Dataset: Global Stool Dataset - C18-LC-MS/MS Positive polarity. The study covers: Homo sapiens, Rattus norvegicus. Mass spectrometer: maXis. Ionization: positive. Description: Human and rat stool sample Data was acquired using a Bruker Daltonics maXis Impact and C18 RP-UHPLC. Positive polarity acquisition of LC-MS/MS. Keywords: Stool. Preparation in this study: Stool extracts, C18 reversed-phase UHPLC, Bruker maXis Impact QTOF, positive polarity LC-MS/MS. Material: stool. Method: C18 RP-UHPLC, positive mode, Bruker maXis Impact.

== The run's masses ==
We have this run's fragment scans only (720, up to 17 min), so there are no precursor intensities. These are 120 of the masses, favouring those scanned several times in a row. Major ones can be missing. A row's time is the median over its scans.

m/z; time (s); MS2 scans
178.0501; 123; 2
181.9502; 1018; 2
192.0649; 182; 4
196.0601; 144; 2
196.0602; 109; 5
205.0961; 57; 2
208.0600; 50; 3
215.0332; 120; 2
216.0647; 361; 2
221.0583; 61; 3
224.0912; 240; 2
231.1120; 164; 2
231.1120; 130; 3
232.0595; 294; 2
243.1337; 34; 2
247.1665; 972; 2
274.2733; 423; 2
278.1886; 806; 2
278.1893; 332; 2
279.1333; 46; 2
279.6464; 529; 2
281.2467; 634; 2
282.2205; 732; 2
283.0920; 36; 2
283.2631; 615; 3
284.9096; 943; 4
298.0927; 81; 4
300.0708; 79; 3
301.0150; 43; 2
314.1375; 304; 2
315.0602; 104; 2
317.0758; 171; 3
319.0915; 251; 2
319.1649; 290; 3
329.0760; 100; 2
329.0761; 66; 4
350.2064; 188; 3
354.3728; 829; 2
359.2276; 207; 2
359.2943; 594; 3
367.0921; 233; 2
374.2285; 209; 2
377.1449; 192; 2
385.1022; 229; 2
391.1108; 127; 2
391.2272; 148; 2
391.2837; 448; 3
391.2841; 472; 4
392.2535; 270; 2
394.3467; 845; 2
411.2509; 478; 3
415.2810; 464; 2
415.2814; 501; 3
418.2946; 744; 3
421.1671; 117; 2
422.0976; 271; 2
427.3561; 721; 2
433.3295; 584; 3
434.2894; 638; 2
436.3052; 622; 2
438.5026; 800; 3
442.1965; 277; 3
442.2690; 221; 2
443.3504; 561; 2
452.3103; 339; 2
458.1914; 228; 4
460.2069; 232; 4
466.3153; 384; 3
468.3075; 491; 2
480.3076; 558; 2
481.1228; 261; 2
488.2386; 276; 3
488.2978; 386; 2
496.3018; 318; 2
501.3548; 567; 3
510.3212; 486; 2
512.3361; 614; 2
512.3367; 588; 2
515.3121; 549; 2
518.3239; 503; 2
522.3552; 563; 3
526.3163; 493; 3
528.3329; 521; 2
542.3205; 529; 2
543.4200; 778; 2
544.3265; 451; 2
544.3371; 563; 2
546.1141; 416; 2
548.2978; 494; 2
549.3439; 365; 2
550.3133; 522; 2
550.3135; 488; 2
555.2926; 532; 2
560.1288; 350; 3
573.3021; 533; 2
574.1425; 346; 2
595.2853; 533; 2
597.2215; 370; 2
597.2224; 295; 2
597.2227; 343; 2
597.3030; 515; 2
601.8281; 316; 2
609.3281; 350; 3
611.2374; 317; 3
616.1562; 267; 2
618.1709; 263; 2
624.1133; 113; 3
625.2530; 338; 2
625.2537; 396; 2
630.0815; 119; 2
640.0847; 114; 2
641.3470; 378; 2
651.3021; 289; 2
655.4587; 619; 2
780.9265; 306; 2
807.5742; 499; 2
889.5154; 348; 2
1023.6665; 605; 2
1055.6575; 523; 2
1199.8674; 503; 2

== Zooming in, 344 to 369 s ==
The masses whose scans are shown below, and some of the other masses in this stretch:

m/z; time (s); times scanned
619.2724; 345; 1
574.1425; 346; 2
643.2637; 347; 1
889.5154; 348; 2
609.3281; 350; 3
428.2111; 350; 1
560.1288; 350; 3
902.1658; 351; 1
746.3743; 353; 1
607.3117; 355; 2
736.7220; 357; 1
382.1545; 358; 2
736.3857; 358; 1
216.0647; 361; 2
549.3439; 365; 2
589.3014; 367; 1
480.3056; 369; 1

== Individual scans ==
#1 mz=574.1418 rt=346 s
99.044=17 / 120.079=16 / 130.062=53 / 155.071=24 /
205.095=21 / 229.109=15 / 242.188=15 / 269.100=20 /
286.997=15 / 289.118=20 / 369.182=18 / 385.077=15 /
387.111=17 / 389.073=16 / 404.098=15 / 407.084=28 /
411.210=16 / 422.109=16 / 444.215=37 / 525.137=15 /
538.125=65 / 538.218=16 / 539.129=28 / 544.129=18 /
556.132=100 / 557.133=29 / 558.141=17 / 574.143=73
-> Mass differences fit H2O to 556.132, CH2O to 544.129.

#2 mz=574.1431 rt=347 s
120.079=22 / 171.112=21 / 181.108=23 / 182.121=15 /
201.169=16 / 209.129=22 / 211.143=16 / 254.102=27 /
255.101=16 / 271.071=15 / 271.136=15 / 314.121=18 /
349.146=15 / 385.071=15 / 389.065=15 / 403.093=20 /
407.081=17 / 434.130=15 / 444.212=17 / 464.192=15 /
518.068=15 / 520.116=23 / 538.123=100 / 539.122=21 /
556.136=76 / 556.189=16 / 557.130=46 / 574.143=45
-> Mass differences fit 2 H2O to 538.123.

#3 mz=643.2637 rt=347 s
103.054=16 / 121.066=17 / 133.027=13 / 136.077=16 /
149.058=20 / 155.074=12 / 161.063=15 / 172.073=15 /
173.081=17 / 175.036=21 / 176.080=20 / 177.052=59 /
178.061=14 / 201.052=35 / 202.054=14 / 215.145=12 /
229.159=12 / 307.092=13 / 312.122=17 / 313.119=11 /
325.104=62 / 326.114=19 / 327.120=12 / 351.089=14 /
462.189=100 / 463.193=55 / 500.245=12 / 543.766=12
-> [M+H]+ of C36H38N2O9; a weak lead is Cannabisin E, COc1cc(C(O)C(Oc2ccc(C=CC(=O)NCCc3ccc(O)cc3)cc2OC)C(=O)NCCc2ccc(O)cc2)ccc1O or something close to it. (p = 0.50).
Fragment ions: m/z 500.245 C34H32N2O2+•; m/z 463.193 C24H31O9+; m/z 462.189 C27H28NO6+; m/z 327.120 C19H19O5+; m/z 326.114 C19H18O5+•; m/z 325.104 C19H17O5+; m/z 313.119 C17H17N2O4+; m/z 312.122 C18H18NO4+; m/z 307.092 C14H15N2O6+; m/z 229.159 C16H21O+; m/z 201.052 C12H9O3+; m/z 178.061 C10H10O3+•; m/z 173.081 C8H13O4+; m/z 133.027 C8H5O2+; m/z 103.054 C8H7+
Chance of each structure for C36H38N2O9 [M+H]+: Cannabisin E, COc1cc(C(O)C(Oc2ccc(C=CC(=O)NCCc3ccc(O)cc3)cc2OC)C(=O)NCCc2ccc(O)cc2)ccc1O 35%; COc1cc(C=CC(=O)NCCc2ccc(O)cc2)cc(OC(C(=O)NCCc2ccc(O)cc2)C(O)c2ccc(O)c(OC)c2)c1 21%; something else 44%

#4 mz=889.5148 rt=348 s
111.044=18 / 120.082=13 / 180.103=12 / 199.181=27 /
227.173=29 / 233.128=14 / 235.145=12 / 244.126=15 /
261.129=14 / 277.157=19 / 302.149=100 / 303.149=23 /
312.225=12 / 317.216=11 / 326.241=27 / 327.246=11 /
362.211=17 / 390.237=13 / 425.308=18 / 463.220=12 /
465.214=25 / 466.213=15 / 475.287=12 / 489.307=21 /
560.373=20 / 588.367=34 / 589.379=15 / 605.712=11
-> [M+H]+ of C47H68N8O9; a weak lead is CC(C)CC(N)C(=O)NC(CC(C)C)C(=O)NC(C(=O)NC(C(=O)NC(Cc1ccc(O)cc1)C(=O)N1CCCC1C(=O)NC(Cc1c[nH]c2ccccc12)C(=O)O)C(C)C)C(C)C or something close to it. (p = 0.59).
Fragment ions: m/z 317.216 C14H29N4O4+; m/z 302.149 C16H20N3O3+; m/z 277.157 C20H21O+; m/z 261.129 C8H17N6O4+; m/z 244.126 C8H16N6O3+•; m/z 233.128 C13H17N2O2+; m/z 227.173 C8H19N8+; m/z 111.044 C6H7O2+

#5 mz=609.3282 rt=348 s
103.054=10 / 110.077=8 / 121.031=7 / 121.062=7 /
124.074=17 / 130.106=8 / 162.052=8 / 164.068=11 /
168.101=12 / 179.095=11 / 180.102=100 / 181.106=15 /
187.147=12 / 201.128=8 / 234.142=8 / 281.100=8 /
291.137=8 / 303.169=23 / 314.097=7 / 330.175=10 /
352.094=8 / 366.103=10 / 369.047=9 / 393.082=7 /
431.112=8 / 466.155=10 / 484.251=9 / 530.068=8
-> Likely formula C33H44N4O7 ([M+H]+, ion C33H45N4O7+). This scan alone may not settle the call. (p = 0.81).
Fragment ions: m/z 369.047 C16H9N4O7+; m/z 303.169 C17H23N2O3+; m/z 291.137 C20H19O2+; m/z 281.100 C14H17O6+; m/z 201.128 C14H17O+; m/z 187.147 C14H19+; m/z 180.102 C10H14NO2+; m/z 168.101 C9H14NO2+; m/z 124.074 C5H8N4+•; m/z 103.054 C8H7+
Chance of each structure for C33H44N4O7 [M+H]+: CCC1=C(C)C(Cc2[nH]c(Cc3[nH]c(CC4NC(=O)C(C)=C4CCO)c(C)c3CCC(=O)O)c(CCC(=O)O)c2C)NC1=O 22%; CC=C1C(=O)NC(Cc2[nH]c(Cc3[nH]c(=CC4NC(=O)C(C)C4CC)c(=CO)c3CCC(=O)O)c(CCC(=O)O)c2C)C1C 3%; CCC1C(=O)NC(Cc2[nH]c(Cc3[nH]c(C=C4NC(=O)C(C)C4CC)c(C)c3CCC(=O)O)c(CCC(=O)O)c2C)C1=CO 3%; something else 72%

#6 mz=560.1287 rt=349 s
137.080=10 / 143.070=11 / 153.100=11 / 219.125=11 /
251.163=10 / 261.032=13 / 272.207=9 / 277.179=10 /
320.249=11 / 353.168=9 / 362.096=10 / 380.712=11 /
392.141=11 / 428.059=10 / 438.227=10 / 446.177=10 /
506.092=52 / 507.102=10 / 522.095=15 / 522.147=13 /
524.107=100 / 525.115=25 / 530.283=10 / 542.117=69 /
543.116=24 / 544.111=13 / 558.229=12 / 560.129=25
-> Mass differences fit H2O to 542.117, 2 H2O to 524.107. Formula candidates: C28H22N3O10+, score 0.22.

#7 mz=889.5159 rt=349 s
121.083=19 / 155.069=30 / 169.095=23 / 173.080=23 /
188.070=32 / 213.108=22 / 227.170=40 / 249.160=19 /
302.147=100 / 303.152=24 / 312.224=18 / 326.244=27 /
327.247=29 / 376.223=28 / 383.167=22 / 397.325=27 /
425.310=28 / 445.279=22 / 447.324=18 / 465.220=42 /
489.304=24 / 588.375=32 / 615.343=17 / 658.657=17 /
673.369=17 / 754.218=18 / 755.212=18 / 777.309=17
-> [M+H]+ of C47H68N8O9; a weak lead is CC(C)CC(N)C(=O)NC(CC(C)C)C(=O)NC(C(=O)NC(C(=O)NC(Cc1ccc(O)cc1)C(=O)N1CCCC1C(=O)NC(Cc1c[nH]c2ccccc12)C(=O)O)C(C)C)C(C)C or something close to it. (p = 0.50). Likely class: Polypeptides.
Fragment ions: m/z 327.247 C15H31N6O2+; m/z 326.244 C17H32N3O3+; m/z 312.224 C11H30N5O5+; m/z 249.160 C14H21N2O2+; m/z 227.170 C8H19N8+; m/z 188.070 C11H10NO2+; m/z 173.080 C8H13O4+; m/z 169.095 C6H11N5O+•; m/z 155.069 C8H11O3+
Chance of each structure for C47H68N8O9 [M+H]+: CC(C)CC(N)C(=O)NC(CC(C)C)C(=O)NC(C(=O)NC(C(=O)NC(Cc1ccc(O)cc1)C(=O)N1CCCC1C(=O)NC(Cc1c[nH]c2ccccc12)C(=O)O)C(C)C)C(C)C 24%; something else 76%

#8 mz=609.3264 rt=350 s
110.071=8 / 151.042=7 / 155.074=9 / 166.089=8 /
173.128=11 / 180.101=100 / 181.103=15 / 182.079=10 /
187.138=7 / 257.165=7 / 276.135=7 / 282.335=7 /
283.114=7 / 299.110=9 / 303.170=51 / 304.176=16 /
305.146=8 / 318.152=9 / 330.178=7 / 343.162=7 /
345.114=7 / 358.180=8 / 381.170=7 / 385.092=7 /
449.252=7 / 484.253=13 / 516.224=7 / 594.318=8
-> Ion formula probably C33H45N4O7+. (p = 0.52).
Fragment ions: m/z 484.253 C27H36N2O6+•; m/z 381.170 C23H25O5+; m/z 358.180 C24H24NO2+; m/z 330.178 C18H24N3O3+; m/z 318.152 C14H24NO7+; m/z 303.170 C17H23N2O3+; m/z 299.110 C14H19O7+; m/z 257.165 C16H21N2O+; m/z 182.079 C9H12NO3+; m/z 180.101 C10H14NO2+; m/z 173.128 C8H17N2O2+; m/z 110.071 C5H8N3+

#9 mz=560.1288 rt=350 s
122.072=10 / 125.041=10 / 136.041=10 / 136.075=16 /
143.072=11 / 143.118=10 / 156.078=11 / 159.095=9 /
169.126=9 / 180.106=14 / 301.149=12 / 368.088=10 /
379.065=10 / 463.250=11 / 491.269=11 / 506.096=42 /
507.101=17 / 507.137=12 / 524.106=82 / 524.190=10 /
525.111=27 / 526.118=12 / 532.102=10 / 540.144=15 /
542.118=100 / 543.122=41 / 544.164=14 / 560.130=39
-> Mass differences fit H2O to 542.118, 2 H2O to 524.106, 3 H2O to 506.096. Small ions: 143.118 C7H15N2O+. Formula candidates: C26H21F3N3O8+, score 0.20.

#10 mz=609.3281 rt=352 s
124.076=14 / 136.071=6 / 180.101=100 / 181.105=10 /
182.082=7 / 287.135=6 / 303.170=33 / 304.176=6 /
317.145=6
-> Likely formula C33H44N4O7 ([M+H]+, ion C33H45N4O7+). (p = 0.82).
Fragment ions: m/z 317.145 C12H21N4O6+; m/z 303.170 C17H23N2O3+; m/z 182.082 C9H12NO3+; m/z 180.101 C10H14NO2+; m/z 136.071 C3H10N3O3+; m/z 124.076 C7H10NO+

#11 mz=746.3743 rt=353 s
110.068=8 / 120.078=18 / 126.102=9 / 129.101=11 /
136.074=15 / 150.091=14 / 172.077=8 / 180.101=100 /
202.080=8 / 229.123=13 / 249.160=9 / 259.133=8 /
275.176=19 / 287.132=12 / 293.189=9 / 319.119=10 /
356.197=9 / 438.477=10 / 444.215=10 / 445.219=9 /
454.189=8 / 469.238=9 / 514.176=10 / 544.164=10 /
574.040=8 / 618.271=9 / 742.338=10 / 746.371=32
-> Small ions: 150.091 C9H12NO+, 126.102 C6H12N3+.

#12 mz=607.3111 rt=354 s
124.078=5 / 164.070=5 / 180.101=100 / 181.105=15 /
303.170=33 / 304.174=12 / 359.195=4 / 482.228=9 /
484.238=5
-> Likely formula C33H42N4O7 ([M+H]+, ion C33H43N4O7+). (p = 0.85).
Fragment ions: m/z 359.195 C20H27N2O4+; m/z 303.170 C17H23N2O3+; m/z 180.101 C10H14NO2+; m/z 164.070 C9H10NO2+

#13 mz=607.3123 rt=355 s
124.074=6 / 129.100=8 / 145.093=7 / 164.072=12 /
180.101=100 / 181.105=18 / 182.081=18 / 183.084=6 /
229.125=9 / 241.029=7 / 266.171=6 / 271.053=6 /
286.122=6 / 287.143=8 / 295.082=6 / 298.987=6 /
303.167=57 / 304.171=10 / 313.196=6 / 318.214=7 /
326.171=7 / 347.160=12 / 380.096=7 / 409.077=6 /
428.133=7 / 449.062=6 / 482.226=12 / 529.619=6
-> Likely formula C33H42N4O7 ([M+H]+, ion C33H43N4O7+). (p = 0.77).
Fragment ions: m/z 482.226 C26H32N3O6+; m/z 409.077 C19H13N4O7+; m/z 347.160 C18H23N2O5+; m/z 326.171 C15H24N3O5+; m/z 287.143 C21H19O+; m/z 286.122 C20H16NO+; m/z 182.081 C9H12NO3+; m/z 180.101 C10H14NO2+

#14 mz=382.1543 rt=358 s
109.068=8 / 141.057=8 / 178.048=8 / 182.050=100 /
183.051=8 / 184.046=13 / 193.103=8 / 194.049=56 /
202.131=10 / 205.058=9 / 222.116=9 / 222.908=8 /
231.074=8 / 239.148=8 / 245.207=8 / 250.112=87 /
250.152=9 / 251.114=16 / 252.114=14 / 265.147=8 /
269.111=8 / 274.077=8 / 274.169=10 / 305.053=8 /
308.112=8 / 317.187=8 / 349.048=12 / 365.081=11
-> Likely formula C16H23N5O4S ([M+H]+, ion C16H24N5O4S+). (p = 0.76).
Fragment ions: m/z 265.147 C13H21N4S+; m/z 250.152 C8H20N5O4+; m/z 250.112 C11H16N5S+; m/z 239.148 C11H19N4O2+; m/z 222.116 C9H20NO3S+; m/z 194.049 C7H8N5S+; m/z 193.103 C12H17S+; m/z 184.046 C5H6N5O3+; m/z 182.050 C6H8N5S+; m/z 178.048 C9H8NO3+
Chance of each structure for C16H23N5O4S [M+H]+: CSc1nc(NCC=C(C)C)c2ncn(C3OC(CO)C(O)C3O)c2n1 43%; C=C(C)CCNc1nc(SC)nc2c1ncn2C1OC(CO)C(O)C1O 8%; CSc1nc(NC=CC(C)C)c2ncn(C3OC(CO)C(O)C3O)c2n1 3%; something else 46%

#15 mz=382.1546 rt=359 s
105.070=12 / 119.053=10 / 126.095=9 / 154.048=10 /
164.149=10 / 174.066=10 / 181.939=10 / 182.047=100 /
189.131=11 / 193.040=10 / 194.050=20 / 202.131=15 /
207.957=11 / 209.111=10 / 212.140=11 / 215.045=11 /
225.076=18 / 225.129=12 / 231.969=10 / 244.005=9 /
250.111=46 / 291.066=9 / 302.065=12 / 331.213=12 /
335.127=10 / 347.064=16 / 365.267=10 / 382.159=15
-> Tentatively CSc1nc(NCC=C(C)C)c2ncn(C3OC(CO)C(O)C3O)c2n1 (C16H23N5O4S, [M+H]+). (p = 0.67).
Fragment ions: m/z 250.111 C11H16N5S+; m/z 215.045 C11H7N2O3+; m/z 194.050 C7H8N5S+; m/z 182.047 C5H12NO4S+; m/z 174.066 C9H8N3O+; m/z 105.070 C8H9+
Chance of each structure for C16H23N5O4S [M+H]+: CSc1nc(NCC=C(C)C)c2ncn(C3OC(CO)C(O)C3O)c2n1 67%; something else 33%

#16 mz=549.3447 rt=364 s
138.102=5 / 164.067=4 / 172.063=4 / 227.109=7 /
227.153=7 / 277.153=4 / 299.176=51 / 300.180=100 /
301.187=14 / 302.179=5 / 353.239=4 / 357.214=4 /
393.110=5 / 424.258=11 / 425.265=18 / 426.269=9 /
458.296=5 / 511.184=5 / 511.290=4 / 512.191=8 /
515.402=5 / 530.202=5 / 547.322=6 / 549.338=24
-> Likely formula C32H44N4O4 ([M+H]+, ion C32H45N4O4+). This scan alone may not settle the call. (p = 0.79).
Fragment ions: m/z 549.338 C32H45N4O4+ precursor; m/z 425.265 C27H37O4+; m/z 424.258 C25H34N3O3+; m/z 357.214 C21H29N2O3+; m/z 301.187 C13H25N4O4+; m/z 300.180 C18H24N2O2+•; m/z 299.176 C18H23N2O2+; m/z 277.153 C15H21N2O3+; m/z 227.153 C15H19N2+; m/z 164.067 C4H10N3O4+; m/z 138.102 C7H12N3+

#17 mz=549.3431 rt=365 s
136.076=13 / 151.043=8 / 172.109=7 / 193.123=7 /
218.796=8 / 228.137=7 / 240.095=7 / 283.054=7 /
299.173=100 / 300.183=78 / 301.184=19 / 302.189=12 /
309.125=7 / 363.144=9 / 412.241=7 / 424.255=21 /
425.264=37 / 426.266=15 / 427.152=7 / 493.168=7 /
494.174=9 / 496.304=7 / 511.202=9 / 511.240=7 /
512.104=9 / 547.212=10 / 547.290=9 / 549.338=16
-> Likely formula C32H44N4O4 ([M+H]+, ion C32H45N4O4+). This scan alone may not settle the call. (p = 0.84).
Fragment ions: m/z 549.338 C32H45N4O4+ precursor; m/z 425.264 C25H35N3O3+•; m/z 363.144 C20H19N4O3+; m/z 300.183 C18H24N2O2+•; m/z 299.173 C18H23N2O2+; m/z 228.137 C15H18NO+; m/z 193.123 C12H17O2+; m/z 136.076 C8H10NO+

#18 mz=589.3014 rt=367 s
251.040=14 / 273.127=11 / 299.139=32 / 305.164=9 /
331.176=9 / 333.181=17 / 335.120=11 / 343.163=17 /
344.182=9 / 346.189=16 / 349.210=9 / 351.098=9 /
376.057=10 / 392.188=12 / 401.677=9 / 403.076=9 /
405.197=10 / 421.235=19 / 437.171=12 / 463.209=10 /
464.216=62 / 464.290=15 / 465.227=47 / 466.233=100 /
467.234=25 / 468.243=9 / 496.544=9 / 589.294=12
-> Likely formula C33H40N4O6 ([M+H]+, ion C33H41N4O6+). (p = 0.84).
Fragment ions: m/z 589.294 C33H41N4O6+ precursor; m/z 465.227 C28H33O6+; m/z 464.290 C28H38N3O3+; m/z 464.216 C26H30N3O5+; m/z 463.209 C28H31O6+; m/z 437.171 C24H25N2O6+; m/z 405.197 C21H29N2O6+; m/z 392.188 C27H24N2O+•; m/z 376.057 C19H10N3O6+; m/z 351.098 C19H15N2O5+; m/z 349.210 C19H29N2O4+; m/z 346.189 C22H24N3O+; m/z 344.182 C15H26N3O6+; m/z 343.163 C19H23N2O4+; m/z 333.181 C18H25N2O4+; m/z 331.176 C17H23N4O3+; m/z 305.164 C20H21N2O+; m/z 299.139 C17H19N2O3+; m/z 273.127 C20H17O+; m/z 251.040 C9H7N4O5+
Chance of each structure for C33H40N4O6 [M+H]+: C=CC1=C(C)C(CC2=NC(=Cc3[nH]c(CC4NC(=O)C(C)=C4CC)c(C)c3CCC(=O)O)C(CCC(=O)O)=C2C)NC1=O 40%; CCC1=C(C)C(=O)N=C1C=c1[nH]c(=Cc2[nH]c(CC3NC(=O)C(CC)=C3C)c(C)c2CCC(=O)O)c(CCC(=O)O)c1C 3%; CCC1=C(C)C(C=c2[nH]c(=Cc3[nH]c(CC4NC(=O)C(C)=C4CC)c(C)c3CCC(=O)O)c(CCC(=O)O)c2C)=NC1=O 3%; something else 54%

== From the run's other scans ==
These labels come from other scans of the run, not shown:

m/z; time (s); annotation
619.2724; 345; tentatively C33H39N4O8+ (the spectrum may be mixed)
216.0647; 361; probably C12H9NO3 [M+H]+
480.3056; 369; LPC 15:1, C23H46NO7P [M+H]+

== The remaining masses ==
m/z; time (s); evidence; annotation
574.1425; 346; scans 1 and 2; not assigned
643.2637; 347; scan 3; tentatively Cannabisin E or an isomer, C36H38N2O9 [M+H]+
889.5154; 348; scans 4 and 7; tentatively CC(C)CC(N)C(=O)NC(CC(C)C)C(=O)NC(C(=O)NC(C(=O)NC(Cc1ccc(O)cc1)C(=O)N1CCCC1C(=O)NC(Cc1c[nH]c2ccccc12)C(=O)O)C(C)C)C(C)C or an isomer, C47H68N8O9 [M+H]+
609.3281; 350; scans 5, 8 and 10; probably C33H44N4O7 [M+H]+
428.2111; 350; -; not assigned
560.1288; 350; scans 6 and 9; not assigned
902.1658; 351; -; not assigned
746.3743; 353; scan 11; not assigned
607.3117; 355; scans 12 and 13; probably C33H42N4O7 [M+H]+
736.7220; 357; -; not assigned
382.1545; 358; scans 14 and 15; tentatively CSc1nc(NCC=C(C)C)c2ncn(C3OC(CO)C(O)C3O)c2n1, C16H23N5O4S [M+H]+
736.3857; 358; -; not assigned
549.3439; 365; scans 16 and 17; probably C32H44N4O4 [M+H]+
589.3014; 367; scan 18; probably C33H40N4O6 [M+H]+